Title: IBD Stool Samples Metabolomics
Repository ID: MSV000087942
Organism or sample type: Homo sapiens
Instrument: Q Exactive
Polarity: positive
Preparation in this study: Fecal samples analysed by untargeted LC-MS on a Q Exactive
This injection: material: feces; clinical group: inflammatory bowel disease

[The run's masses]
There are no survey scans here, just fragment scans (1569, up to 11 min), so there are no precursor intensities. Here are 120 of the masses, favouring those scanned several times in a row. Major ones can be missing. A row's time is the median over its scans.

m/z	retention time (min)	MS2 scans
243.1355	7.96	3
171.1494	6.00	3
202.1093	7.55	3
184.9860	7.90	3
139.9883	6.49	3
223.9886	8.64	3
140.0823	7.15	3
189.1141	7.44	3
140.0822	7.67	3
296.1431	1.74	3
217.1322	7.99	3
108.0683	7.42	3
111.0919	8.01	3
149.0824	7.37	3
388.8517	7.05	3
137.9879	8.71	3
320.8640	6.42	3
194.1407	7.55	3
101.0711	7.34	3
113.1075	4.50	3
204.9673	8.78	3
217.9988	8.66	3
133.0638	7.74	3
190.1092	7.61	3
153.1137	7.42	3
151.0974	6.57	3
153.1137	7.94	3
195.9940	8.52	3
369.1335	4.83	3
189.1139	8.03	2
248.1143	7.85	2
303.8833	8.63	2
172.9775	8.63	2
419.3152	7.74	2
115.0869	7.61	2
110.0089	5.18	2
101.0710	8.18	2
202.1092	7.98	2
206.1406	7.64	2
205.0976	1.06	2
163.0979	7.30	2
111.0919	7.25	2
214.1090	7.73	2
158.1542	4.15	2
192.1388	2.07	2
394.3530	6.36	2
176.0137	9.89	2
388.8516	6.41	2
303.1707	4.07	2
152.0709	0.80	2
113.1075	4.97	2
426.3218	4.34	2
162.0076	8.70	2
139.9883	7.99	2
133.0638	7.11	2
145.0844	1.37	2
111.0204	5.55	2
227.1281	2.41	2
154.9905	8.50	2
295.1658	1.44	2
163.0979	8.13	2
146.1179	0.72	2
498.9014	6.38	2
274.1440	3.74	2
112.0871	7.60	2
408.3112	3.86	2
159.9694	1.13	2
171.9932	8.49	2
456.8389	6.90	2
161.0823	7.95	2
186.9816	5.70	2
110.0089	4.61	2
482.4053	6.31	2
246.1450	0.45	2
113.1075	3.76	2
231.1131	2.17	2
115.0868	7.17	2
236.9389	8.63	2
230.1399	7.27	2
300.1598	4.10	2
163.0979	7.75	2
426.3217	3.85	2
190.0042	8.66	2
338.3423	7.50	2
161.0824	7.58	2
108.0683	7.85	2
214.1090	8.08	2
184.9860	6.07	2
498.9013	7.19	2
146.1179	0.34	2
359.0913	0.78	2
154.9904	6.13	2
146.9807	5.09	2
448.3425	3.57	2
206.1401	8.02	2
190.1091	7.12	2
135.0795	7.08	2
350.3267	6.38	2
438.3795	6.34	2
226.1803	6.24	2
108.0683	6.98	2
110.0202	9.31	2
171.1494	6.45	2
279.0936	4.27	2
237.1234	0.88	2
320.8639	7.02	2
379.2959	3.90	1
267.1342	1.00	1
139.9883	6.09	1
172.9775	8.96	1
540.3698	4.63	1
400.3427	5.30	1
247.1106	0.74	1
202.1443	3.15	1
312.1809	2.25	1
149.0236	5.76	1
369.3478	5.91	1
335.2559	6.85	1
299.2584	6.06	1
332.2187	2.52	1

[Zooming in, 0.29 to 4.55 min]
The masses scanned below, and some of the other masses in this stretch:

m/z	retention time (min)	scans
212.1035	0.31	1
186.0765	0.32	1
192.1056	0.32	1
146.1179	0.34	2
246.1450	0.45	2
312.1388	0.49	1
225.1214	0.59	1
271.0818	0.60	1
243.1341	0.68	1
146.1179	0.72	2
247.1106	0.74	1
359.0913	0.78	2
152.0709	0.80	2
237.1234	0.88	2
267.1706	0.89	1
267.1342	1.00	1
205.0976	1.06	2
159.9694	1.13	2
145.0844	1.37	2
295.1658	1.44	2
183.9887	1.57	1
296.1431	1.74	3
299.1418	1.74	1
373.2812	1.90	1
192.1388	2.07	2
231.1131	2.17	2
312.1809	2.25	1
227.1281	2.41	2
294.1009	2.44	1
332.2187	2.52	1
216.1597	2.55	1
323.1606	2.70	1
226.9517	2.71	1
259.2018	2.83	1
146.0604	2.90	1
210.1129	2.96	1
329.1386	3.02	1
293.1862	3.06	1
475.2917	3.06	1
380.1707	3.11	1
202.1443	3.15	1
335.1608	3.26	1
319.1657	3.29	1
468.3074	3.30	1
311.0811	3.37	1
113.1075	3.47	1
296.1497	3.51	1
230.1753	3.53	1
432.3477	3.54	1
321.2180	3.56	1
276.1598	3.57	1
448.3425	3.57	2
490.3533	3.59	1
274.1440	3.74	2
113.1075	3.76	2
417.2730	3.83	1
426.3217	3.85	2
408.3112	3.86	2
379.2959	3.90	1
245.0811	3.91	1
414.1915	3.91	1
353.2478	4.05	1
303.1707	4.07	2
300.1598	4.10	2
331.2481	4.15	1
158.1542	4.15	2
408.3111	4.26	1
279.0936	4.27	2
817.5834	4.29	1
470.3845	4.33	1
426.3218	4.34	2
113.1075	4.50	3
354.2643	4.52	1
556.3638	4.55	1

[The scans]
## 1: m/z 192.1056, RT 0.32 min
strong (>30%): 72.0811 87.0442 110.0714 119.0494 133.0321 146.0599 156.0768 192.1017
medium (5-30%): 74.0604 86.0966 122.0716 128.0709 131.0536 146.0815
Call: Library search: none. No formula scored well. Mass differences fit C3H9N to 133.0321. Small ions: 87.0442 C4H7O2+, 86.0966 C5H12N+, 74.0604 C3H8NO+, 72.0811 C4H10N+. Commonly read as 86.0966 (leucine or isoleucine immonium), though other structures fit.

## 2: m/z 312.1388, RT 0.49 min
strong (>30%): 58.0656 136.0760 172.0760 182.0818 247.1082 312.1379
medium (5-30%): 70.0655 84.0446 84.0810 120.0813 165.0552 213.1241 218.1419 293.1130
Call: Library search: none. No formula scored well. Small ions: 136.0760 C8H10NO+, 120.0813 C8H10N+, 84.0810 C5H10N+, 84.0446 C4H6NO+, 70.0655 C4H8N+, 58.0656 C3H8N+. Commonly read as 136.0760 (tyrosine immonium), 84.0810 (lysine or pipecolate immonium), 84.0446 (glutamate or glutamine fragment), though other structures fit.

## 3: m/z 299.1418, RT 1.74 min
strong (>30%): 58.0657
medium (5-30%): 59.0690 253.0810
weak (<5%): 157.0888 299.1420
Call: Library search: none. Formula candidates: C14H23N2O3S+, score 0.12. Small ions: 58.0657 C3H8N+.

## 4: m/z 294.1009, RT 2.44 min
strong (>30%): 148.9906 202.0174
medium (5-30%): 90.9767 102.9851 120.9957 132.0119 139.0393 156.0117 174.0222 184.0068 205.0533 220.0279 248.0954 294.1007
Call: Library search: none. Formula candidates: C11H20NO6S+, score 0.25.

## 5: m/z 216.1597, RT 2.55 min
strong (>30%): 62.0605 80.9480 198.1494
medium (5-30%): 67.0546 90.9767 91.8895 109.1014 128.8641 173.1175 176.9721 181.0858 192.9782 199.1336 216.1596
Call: Likely formula C11H21NO3 ([M+H]+, ion C11H22NO3+). A better scan would help confirm this. Confidence 0.92.
Peaks:
  216.1596 C11H22NO3+ precursor
  199.1336 C11H19O3+ loss of NH3
  198.1494 C11H20NO2+ loss of H2O
  173.1175 C9H17O3+ loss of C2H5N
  109.1014 C8H13+
  67.0546 C5H7+
  62.0605 C2H8NO+
Candidates for C11H21NO3 [M+H]+, with the chance of each:
  O=CCCCCCCCC(=O)NCCO (in silico) (0.10)
  CC(=O)CCCCCCC(=O)NCCO (in silico) (0.06)
  other (0.84)

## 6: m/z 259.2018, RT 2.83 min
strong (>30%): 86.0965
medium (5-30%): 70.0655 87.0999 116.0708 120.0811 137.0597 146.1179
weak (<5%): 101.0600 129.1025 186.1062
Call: Likely formula C13H26N2O3 ([M+H]+, ion C13H27N2O3+). Confidence 0.96. Class: Carboxylic acids and derivatives.
Peaks:
  146.1179 C7H16NO2+
  137.0597 C8H9O2+
  129.1025 C6H13N2O+
  120.0811 C8H10N+
  116.0708 C5H10NO2+
  101.0600 C5H9O2+
  86.0965 C5H12N+
  70.0655 C4H8N+

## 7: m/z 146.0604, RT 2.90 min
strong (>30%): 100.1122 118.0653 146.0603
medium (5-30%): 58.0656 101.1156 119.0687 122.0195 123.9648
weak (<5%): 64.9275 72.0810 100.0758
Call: Composition C9H8NO+; not identified further. Confidence 1.00.
Peaks:
  146.0603 C9H8NO+ precursor
  118.0653 C8H8N+ loss of CO

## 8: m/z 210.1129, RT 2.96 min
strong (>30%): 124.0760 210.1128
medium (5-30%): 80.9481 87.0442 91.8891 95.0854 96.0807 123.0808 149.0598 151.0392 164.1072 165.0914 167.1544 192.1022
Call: Likely formula C11H15NO3 ([M+H]+, ion C11H16NO3+). Confidence 0.78.
Peaks:
  210.1128 C11H16NO3+ precursor
  192.1022 C11H14NO2+ loss of H2O
  165.0914 C10H13O2+ loss of CH3NO
  164.1072 C10H14NO+ loss of CH2O2
  151.0392 C8H7O3+ loss of C3H9N
  149.0598 C9H9O2+ loss of C2H7NO
  124.0760 C7H10NO+ loss of C4H6O2
  123.0808 C8H11O+ loss of C3H5NO2
  96.0807 C6H10N+
  95.0854 C7H11+
  87.0442 C4H7O2+

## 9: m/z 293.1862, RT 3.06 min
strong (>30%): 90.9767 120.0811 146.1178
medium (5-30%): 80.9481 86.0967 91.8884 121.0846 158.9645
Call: Likely formula C16H24N2O3 ([M+H]+, ion C16H25N2O3+). Confidence 0.99. Class: Carboxylic acids and derivatives.
Peaks:
  146.1178 C7H16NO2+
  120.0811 C8H10N+
  86.0967 C5H12N+
Candidates for C16H24N2O3 [M+H]+, with the chance of each:
  COC(=O)C(CC(C)C)NC(=O)C(N)Cc1ccccc1 (0.35)
  other (0.65)

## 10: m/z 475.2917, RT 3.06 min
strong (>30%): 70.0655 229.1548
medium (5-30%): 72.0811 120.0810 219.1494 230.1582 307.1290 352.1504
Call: Likely formula C25H38N4O5 ([M+H]+, ion C25H39N4O5+). Confidence 0.98.
Peaks:
  307.1290 C15H19N2O5+
  229.1548 C11H21N2O3+
  219.1494 C13H19N2O+
  120.0810 C8H10N+
  72.0811 C4H10N+
  70.0655 C4H8N+
Candidates for C25H38N4O5 [M+H]+, with the chance of each:
  CCC(C)C(NC(=O)C1CCCN1C(=O)C(Cc1ccccc1)NC(=O)C(N)C(C)C)C(=O)O (in silico) (0.08)
  CC(C)CC(NC(=O)C1CCCN1C(=O)C(Cc1ccccc1)NC(=O)C(N)C(C)C)C(=O)O (in silico) (0.07)
  other (0.85)

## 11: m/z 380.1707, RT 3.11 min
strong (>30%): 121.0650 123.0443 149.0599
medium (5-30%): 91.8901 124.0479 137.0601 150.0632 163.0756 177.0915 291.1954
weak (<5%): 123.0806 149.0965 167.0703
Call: Likely formula C19H22O7 ([M+NH4]+, ion C19H26NO7+). Confidence 0.95.
Peaks:
  177.0915 C11H13O2+
  167.0703 C9H11O3+
  163.0756 C10H11O2+
  149.0965 C10H13O+
  149.0599 C9H9O2+
  137.0601 C8H9O2+
  123.0806 C8H11O+
  123.0443 C7H7O2+
  121.0650 C8H9O+

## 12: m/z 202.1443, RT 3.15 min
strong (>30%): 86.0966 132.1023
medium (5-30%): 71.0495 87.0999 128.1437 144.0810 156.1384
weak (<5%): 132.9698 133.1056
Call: Likely formula C10H19NO3 ([M+H]+, ion C10H20NO3+). Confidence 0.96. Class: Carboxylic acids and derivatives.
Peaks:
  156.1384 C9H18NO+ loss of CH2O2
  132.1023 C6H14NO2+ loss of C4H6O
  128.1437 C8H18N+ loss of C2H2O3
  86.0966 C5H12N+
  71.0495 C4H7O+

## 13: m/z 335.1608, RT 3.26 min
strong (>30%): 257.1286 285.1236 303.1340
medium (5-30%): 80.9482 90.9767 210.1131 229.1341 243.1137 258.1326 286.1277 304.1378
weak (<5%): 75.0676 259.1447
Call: Likely formula C17H22N2O5 ([M+H]+, ion C17H23N2O5+). Confidence 0.99.
Peaks:
  303.1340 C16H19N2O4+ loss of CH4O
  285.1236 C16H17N2O3+
  259.1447 C15H19N2O2+ loss of C2H4O3
  257.1286 C15H17N2O2+ loss of C2H6O3
  243.1137 C14H15N2O2+ loss of C3H8O3
  229.1341 C14H17N2O+
  210.1131 C11H16NO3+

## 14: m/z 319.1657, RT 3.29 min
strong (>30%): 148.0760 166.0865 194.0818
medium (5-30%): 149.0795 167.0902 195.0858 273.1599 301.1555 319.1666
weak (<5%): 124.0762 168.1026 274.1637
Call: Likely formula C17H22N2O4 ([M+H]+, ion C17H23N2O4+). Confidence 0.95.
Peaks:
  319.1666 C17H23N2O4+ precursor
  301.1555 C17H21N2O3+ loss of H2O
  273.1599 C16H21N2O2+ loss of CH2O2
  194.0818 C10H12NO3+
  168.1026 C9H14NO2+
  166.0865 C9H12NO2+
  148.0760 C9H10NO+
  124.0762 C7H10NO+

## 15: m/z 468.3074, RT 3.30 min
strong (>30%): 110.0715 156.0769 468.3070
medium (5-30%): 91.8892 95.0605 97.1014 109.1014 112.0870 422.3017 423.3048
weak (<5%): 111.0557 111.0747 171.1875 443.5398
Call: Likely formula C24H41N3O6 ([M+H]+, ion C24H42N3O6+). Confidence 0.90.
Peaks:
  468.3070 C24H42N3O6+ precursor
  422.3017 C23H40N3O4+ loss of CH2O2
  156.0769 C6H10N3O2+
  112.0870 C5H10N3+
  111.0557 C5H7N2O+
  110.0715 C5H8N3+
  109.1014 C8H13+
  97.1014 C7H13+
  95.0605 C5H7N2+

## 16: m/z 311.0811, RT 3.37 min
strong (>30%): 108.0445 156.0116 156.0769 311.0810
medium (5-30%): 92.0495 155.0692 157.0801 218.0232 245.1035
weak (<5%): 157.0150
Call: Sulfadimethoxine, C12H14N4O4S, [M+H]+, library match (level 2). SMILES O=S(=O)(Nc1cc(OC)nc(OC)n1)c1ccc(N)cc1 Could also be Sulfadoxine (COc1ncnc(NS(=O)(=O)c2ccc(N)cc2)c1OC).
Peaks:
  311.0810 C12H15N4O4S+ precursor
  245.1035 C12H13N4O2+ loss of H2O2S
  218.0232 C6H8N3O4S+ loss of C6H7N
  156.0769 C6H10N3O2+
  156.0116 C6H6NO2S+
  108.0445 C6H6NO+
  92.0495 C6H6N+

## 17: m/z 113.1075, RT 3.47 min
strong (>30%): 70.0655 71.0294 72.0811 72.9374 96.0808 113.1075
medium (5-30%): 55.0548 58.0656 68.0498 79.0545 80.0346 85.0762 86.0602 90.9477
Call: Composition C6H13N2+; not identified further. Confidence 1.00.
Peaks:
  113.1075 C6H13N2+ precursor
  96.0808 C6H10N+ loss of NH3
  85.0762 C4H9N2+ loss of C2H4
  72.0811 C4H10N+ loss of C2H3N
  70.0655 C4H8N+ loss of C2H5N
  68.0498 C4H6N+ loss of C2H7N
  58.0656 C3H8N+ loss of C3H5N
  55.0548 C4H7+ loss of C2H6N2

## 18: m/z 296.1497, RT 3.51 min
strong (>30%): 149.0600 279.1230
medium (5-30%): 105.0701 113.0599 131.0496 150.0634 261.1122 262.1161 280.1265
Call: Likely formula C15H18O5 ([M+NH4]+, ion C15H22NO5+). Confidence 0.99.
Peaks:
  279.1230 C15H19O5+ loss of NH3
  261.1122 C15H17O4+ loss of H2O + NH3
  149.0600 C9H9O2+
  131.0496 C9H7O+
  113.0599 C6H9O2+
  105.0701 C8H9+
Candidates for C15H18O5 [M+NH4]+, with the chance of each:
  CC(CC(=O)CC(C)c1ccc(C(=O)O)cc1)C(=O)O (in silico) (0.12)
  other (0.88)

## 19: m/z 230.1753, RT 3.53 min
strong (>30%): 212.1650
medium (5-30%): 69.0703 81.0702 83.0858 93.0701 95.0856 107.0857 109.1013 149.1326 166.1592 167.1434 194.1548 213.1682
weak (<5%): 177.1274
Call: Likely formula C12H23NO3 ([M+H]+, ion C12H24NO3+). Confidence 0.97.
Peaks:
  212.1650 C12H22NO2+ loss of H2O
  194.1548 C12H20NO+ loss of 2 H2O
  177.1274 C12H17O+ loss of 2 H2O + NH3
  167.1434 C11H19O+ loss of CH5NO2
  166.1592 C11H20N+ loss of CH2O2 + H2O
  149.1326 C11H17+
  109.1013 C8H13+
  107.0857 C8H11+
  95.0856 C7H11+
  93.0701 C7H9+
  83.0858 C6H11+
  81.0702 C6H9+
  69.0703 C5H9+
Candidates for C12H23NO3 [M+H]+, with the chance of each:
  12-amino-12-oxododecanoic acid, NC(=O)CCCCCCCCCCC(=O)O (in silico) (0.21)
  other (0.79)

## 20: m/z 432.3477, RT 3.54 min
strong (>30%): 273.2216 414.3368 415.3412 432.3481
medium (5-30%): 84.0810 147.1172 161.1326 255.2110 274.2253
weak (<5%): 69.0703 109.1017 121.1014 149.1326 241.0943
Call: Likely formula C27H45NO3 ([M+H]+, ion C27H46NO3+). Confidence 0.96. Class: Steroids and steroid derivatives.
Peaks:
  432.3481 C27H46NO3+ precursor
  414.3368 C27H44NO2+ loss of H2O
  273.2216 C19H29O+
  255.2110 C19H27+
  161.1326 C12H17+
  149.1326 C11H17+
  147.1172 C11H15+
  121.1014 C9H13+
  109.1017 C8H13+
  84.0810 C5H10N+
  69.0703 C5H9+
Candidates for C27H45NO3 [M+H]+, with the chance of each:
  CC1CNC2(OC3CC4C5CCC6CC(O)CCC6(C)C5CCC4(C)C3C2C)C(O)C1 (0.09)
  CC1CNC2C(C)C3C(CC4C5CCC6CC(O)CCC6(C)C5CCC43C)OC2(O)C1 (0.04)
  CC1CNC2(CC1O)OC1CC3C4CCC5CC(O)CCC5(C)C4CCC3(C)C1C2C (0.04)
  other (0.83)

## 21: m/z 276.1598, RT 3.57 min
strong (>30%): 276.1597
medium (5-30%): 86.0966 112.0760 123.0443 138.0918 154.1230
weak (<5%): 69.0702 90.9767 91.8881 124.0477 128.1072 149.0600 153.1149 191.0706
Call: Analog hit: Piperanine | O=C(C=CCCc1ccc2c(c1)OCO2)N1CCCCC1 | [M+H]+ | delta -12.0000 | -C. Formula C16H21NO3, [M+H]+. The scaffold is a hypothesis.
Peaks:
  276.1597 C16H22NO3+ precursor
  191.0706 C11H11O3+ loss of C5H11N
  154.1230 C9H16NO+
  149.0600 C9H9O2+
  138.0918 C8H12NO+
  128.1072 C7H14NO+
  123.0443 C7H7O2+
  112.0760 C6H10NO+
  86.0966 C5H12N+
  69.0702 C5H9+

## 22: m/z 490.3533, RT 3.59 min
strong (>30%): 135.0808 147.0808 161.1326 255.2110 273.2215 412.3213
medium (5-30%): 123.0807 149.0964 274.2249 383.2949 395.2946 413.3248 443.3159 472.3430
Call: Composition C29H48NO5+; not identified further. Confidence 0.97.
Peaks:
  472.3430 C29H46NO4+ loss of H2O
  443.3159 C28H43O4+ loss of CH5NO
  412.3213 C27H42NO2+ loss of C2H6O3
  395.2946 C27H39O2+
  383.2949 C26H39O2+
  273.2215 C19H29O+
  255.2110 C19H27+
  161.1326 C12H17+
  149.0964 C10H13O+
  147.0808 C10H11O+
  135.0808 C9H11O+
  123.0807 C8H11O+

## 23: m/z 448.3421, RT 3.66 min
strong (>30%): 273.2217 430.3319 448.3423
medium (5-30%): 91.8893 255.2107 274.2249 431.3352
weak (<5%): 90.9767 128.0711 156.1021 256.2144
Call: Composition C27H46NO4+; not identified further. Confidence 1.00.
Peaks:
  448.3423 C27H46NO4+ precursor
  430.3319 C27H44NO3+ loss of H2O
  273.2217 C19H29O+
  255.2107 C19H27+
  156.1021 C8H14NO2+
  128.0711 C6H10NO2+

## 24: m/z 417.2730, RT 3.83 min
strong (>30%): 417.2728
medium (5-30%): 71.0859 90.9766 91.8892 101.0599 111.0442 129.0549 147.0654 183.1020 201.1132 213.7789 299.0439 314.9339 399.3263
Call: Composition C22H38N2NaO4+; not identified further. Another ion of the same compound would help confirm this. Confidence 0.97.
Peaks:
  417.2728 C22H38N2NaO4+ precursor
  201.1132 C10H17O4+
  183.1020 C10H15O3+
  147.0654 C6H11O4+
  129.0549 C6H9O3+
  111.0442 C6H7O2+
  101.0599 C5H9O2+
  71.0859 C5H11+

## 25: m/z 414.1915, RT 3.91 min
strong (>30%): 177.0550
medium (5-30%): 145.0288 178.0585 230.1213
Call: Composition C23H28NO6+; not identified further. Confidence 0.99.
Peaks:
  177.0550 C10H9O3+
  145.0288 C9H5O2+

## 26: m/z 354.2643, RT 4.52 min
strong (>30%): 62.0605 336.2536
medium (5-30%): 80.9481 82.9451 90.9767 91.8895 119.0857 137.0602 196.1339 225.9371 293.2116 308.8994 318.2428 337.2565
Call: Composition C20H36NO4+; not identified further. Confidence 0.98.
Peaks:
  336.2536 C20H34NO3+ loss of H2O
  318.2428 C20H32NO2+ loss of 2 H2O
  293.2116 C18H29O3+ loss of C2H7NO
  196.1339 C11H18NO2+
  137.0602 C8H9O2+
  119.0857 C9H11+
  62.0605 C2H8NO+

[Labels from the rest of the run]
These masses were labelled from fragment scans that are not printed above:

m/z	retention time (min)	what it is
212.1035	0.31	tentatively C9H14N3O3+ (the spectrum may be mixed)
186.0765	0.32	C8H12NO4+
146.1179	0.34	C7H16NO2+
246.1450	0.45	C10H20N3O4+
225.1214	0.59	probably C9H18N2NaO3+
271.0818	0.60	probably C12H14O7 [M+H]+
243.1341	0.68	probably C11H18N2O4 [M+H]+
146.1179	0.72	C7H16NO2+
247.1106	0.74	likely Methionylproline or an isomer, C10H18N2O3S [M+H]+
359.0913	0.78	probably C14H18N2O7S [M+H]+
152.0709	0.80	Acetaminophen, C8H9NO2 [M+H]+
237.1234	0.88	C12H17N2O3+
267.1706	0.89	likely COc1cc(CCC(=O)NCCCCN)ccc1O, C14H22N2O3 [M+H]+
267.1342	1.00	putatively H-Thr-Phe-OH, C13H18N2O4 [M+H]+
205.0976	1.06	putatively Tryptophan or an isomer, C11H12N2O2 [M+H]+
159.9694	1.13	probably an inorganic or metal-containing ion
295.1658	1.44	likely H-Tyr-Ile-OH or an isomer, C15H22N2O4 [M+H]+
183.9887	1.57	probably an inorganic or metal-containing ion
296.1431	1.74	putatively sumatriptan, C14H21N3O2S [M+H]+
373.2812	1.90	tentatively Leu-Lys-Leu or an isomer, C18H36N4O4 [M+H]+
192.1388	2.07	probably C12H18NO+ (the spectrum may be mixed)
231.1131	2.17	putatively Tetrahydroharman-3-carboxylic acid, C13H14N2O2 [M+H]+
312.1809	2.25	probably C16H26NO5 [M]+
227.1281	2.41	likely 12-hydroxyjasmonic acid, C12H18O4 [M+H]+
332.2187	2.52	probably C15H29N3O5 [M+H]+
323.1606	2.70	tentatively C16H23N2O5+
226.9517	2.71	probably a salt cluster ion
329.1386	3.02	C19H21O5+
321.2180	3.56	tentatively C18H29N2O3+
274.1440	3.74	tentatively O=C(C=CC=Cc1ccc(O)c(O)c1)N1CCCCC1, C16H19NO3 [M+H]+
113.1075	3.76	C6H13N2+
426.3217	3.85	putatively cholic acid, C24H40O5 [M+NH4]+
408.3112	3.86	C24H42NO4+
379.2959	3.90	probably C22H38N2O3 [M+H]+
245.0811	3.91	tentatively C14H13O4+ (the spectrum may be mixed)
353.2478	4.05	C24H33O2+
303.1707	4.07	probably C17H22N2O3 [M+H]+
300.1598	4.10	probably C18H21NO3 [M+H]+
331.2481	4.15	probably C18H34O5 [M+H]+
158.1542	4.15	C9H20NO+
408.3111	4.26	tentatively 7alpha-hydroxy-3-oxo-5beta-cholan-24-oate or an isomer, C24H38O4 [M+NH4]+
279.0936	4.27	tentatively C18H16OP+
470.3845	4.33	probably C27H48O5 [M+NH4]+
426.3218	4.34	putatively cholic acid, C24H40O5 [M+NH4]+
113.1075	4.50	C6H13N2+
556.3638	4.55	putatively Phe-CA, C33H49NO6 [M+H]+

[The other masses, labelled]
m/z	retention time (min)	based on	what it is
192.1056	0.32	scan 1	unknown
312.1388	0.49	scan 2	unknown
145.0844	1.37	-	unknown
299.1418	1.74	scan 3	unknown
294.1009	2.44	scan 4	unknown
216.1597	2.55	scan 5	probably C11H21NO3 [M+H]+
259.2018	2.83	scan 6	probably C13H26N2O3 [M+H]+
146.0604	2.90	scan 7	C9H8NO+
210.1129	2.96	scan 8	probably C11H15NO3 [M+H]+
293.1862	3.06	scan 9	probably C16H24N2O3 [M+H]+
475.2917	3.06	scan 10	probably C25H38N4O5 [M+H]+
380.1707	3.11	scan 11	probably C19H22O7 [M+NH4]+
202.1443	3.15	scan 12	probably C10H19NO3 [M+H]+
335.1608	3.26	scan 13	probably C17H22N2O5 [M+H]+
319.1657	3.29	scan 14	probably C17H22N2O4 [M+H]+
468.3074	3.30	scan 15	probably C24H41N3O6 [M+H]+
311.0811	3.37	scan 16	putatively Sulfadimethoxine or an isomer, C12H14N4O4S [M+H]+, often an added standard
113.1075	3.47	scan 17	C6H13N2+
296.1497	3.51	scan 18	probably C15H18O5 [M+NH4]+
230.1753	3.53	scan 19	probably C12H23NO3 [M+H]+
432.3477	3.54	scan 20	probably C27H45NO3 [M+H]+
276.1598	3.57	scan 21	probably C16H21NO3 [M+H]+
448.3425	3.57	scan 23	C27H46NO4+
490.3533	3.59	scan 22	C29H48NO5+
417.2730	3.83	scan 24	probably C22H38N2NaO4+
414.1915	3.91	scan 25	C23H28NO6+
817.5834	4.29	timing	probably [2M+H]+ of the molecule that gives 426.3218 (putatively cholic acid)
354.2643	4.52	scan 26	C20H36NO4+

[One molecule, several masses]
- At 4.34 min, 2 masses probably come from one molecule, putatively cholic acid (C24H40O5): 426.3218 [M+NH4]+ and 817.5834 [2M+H]+.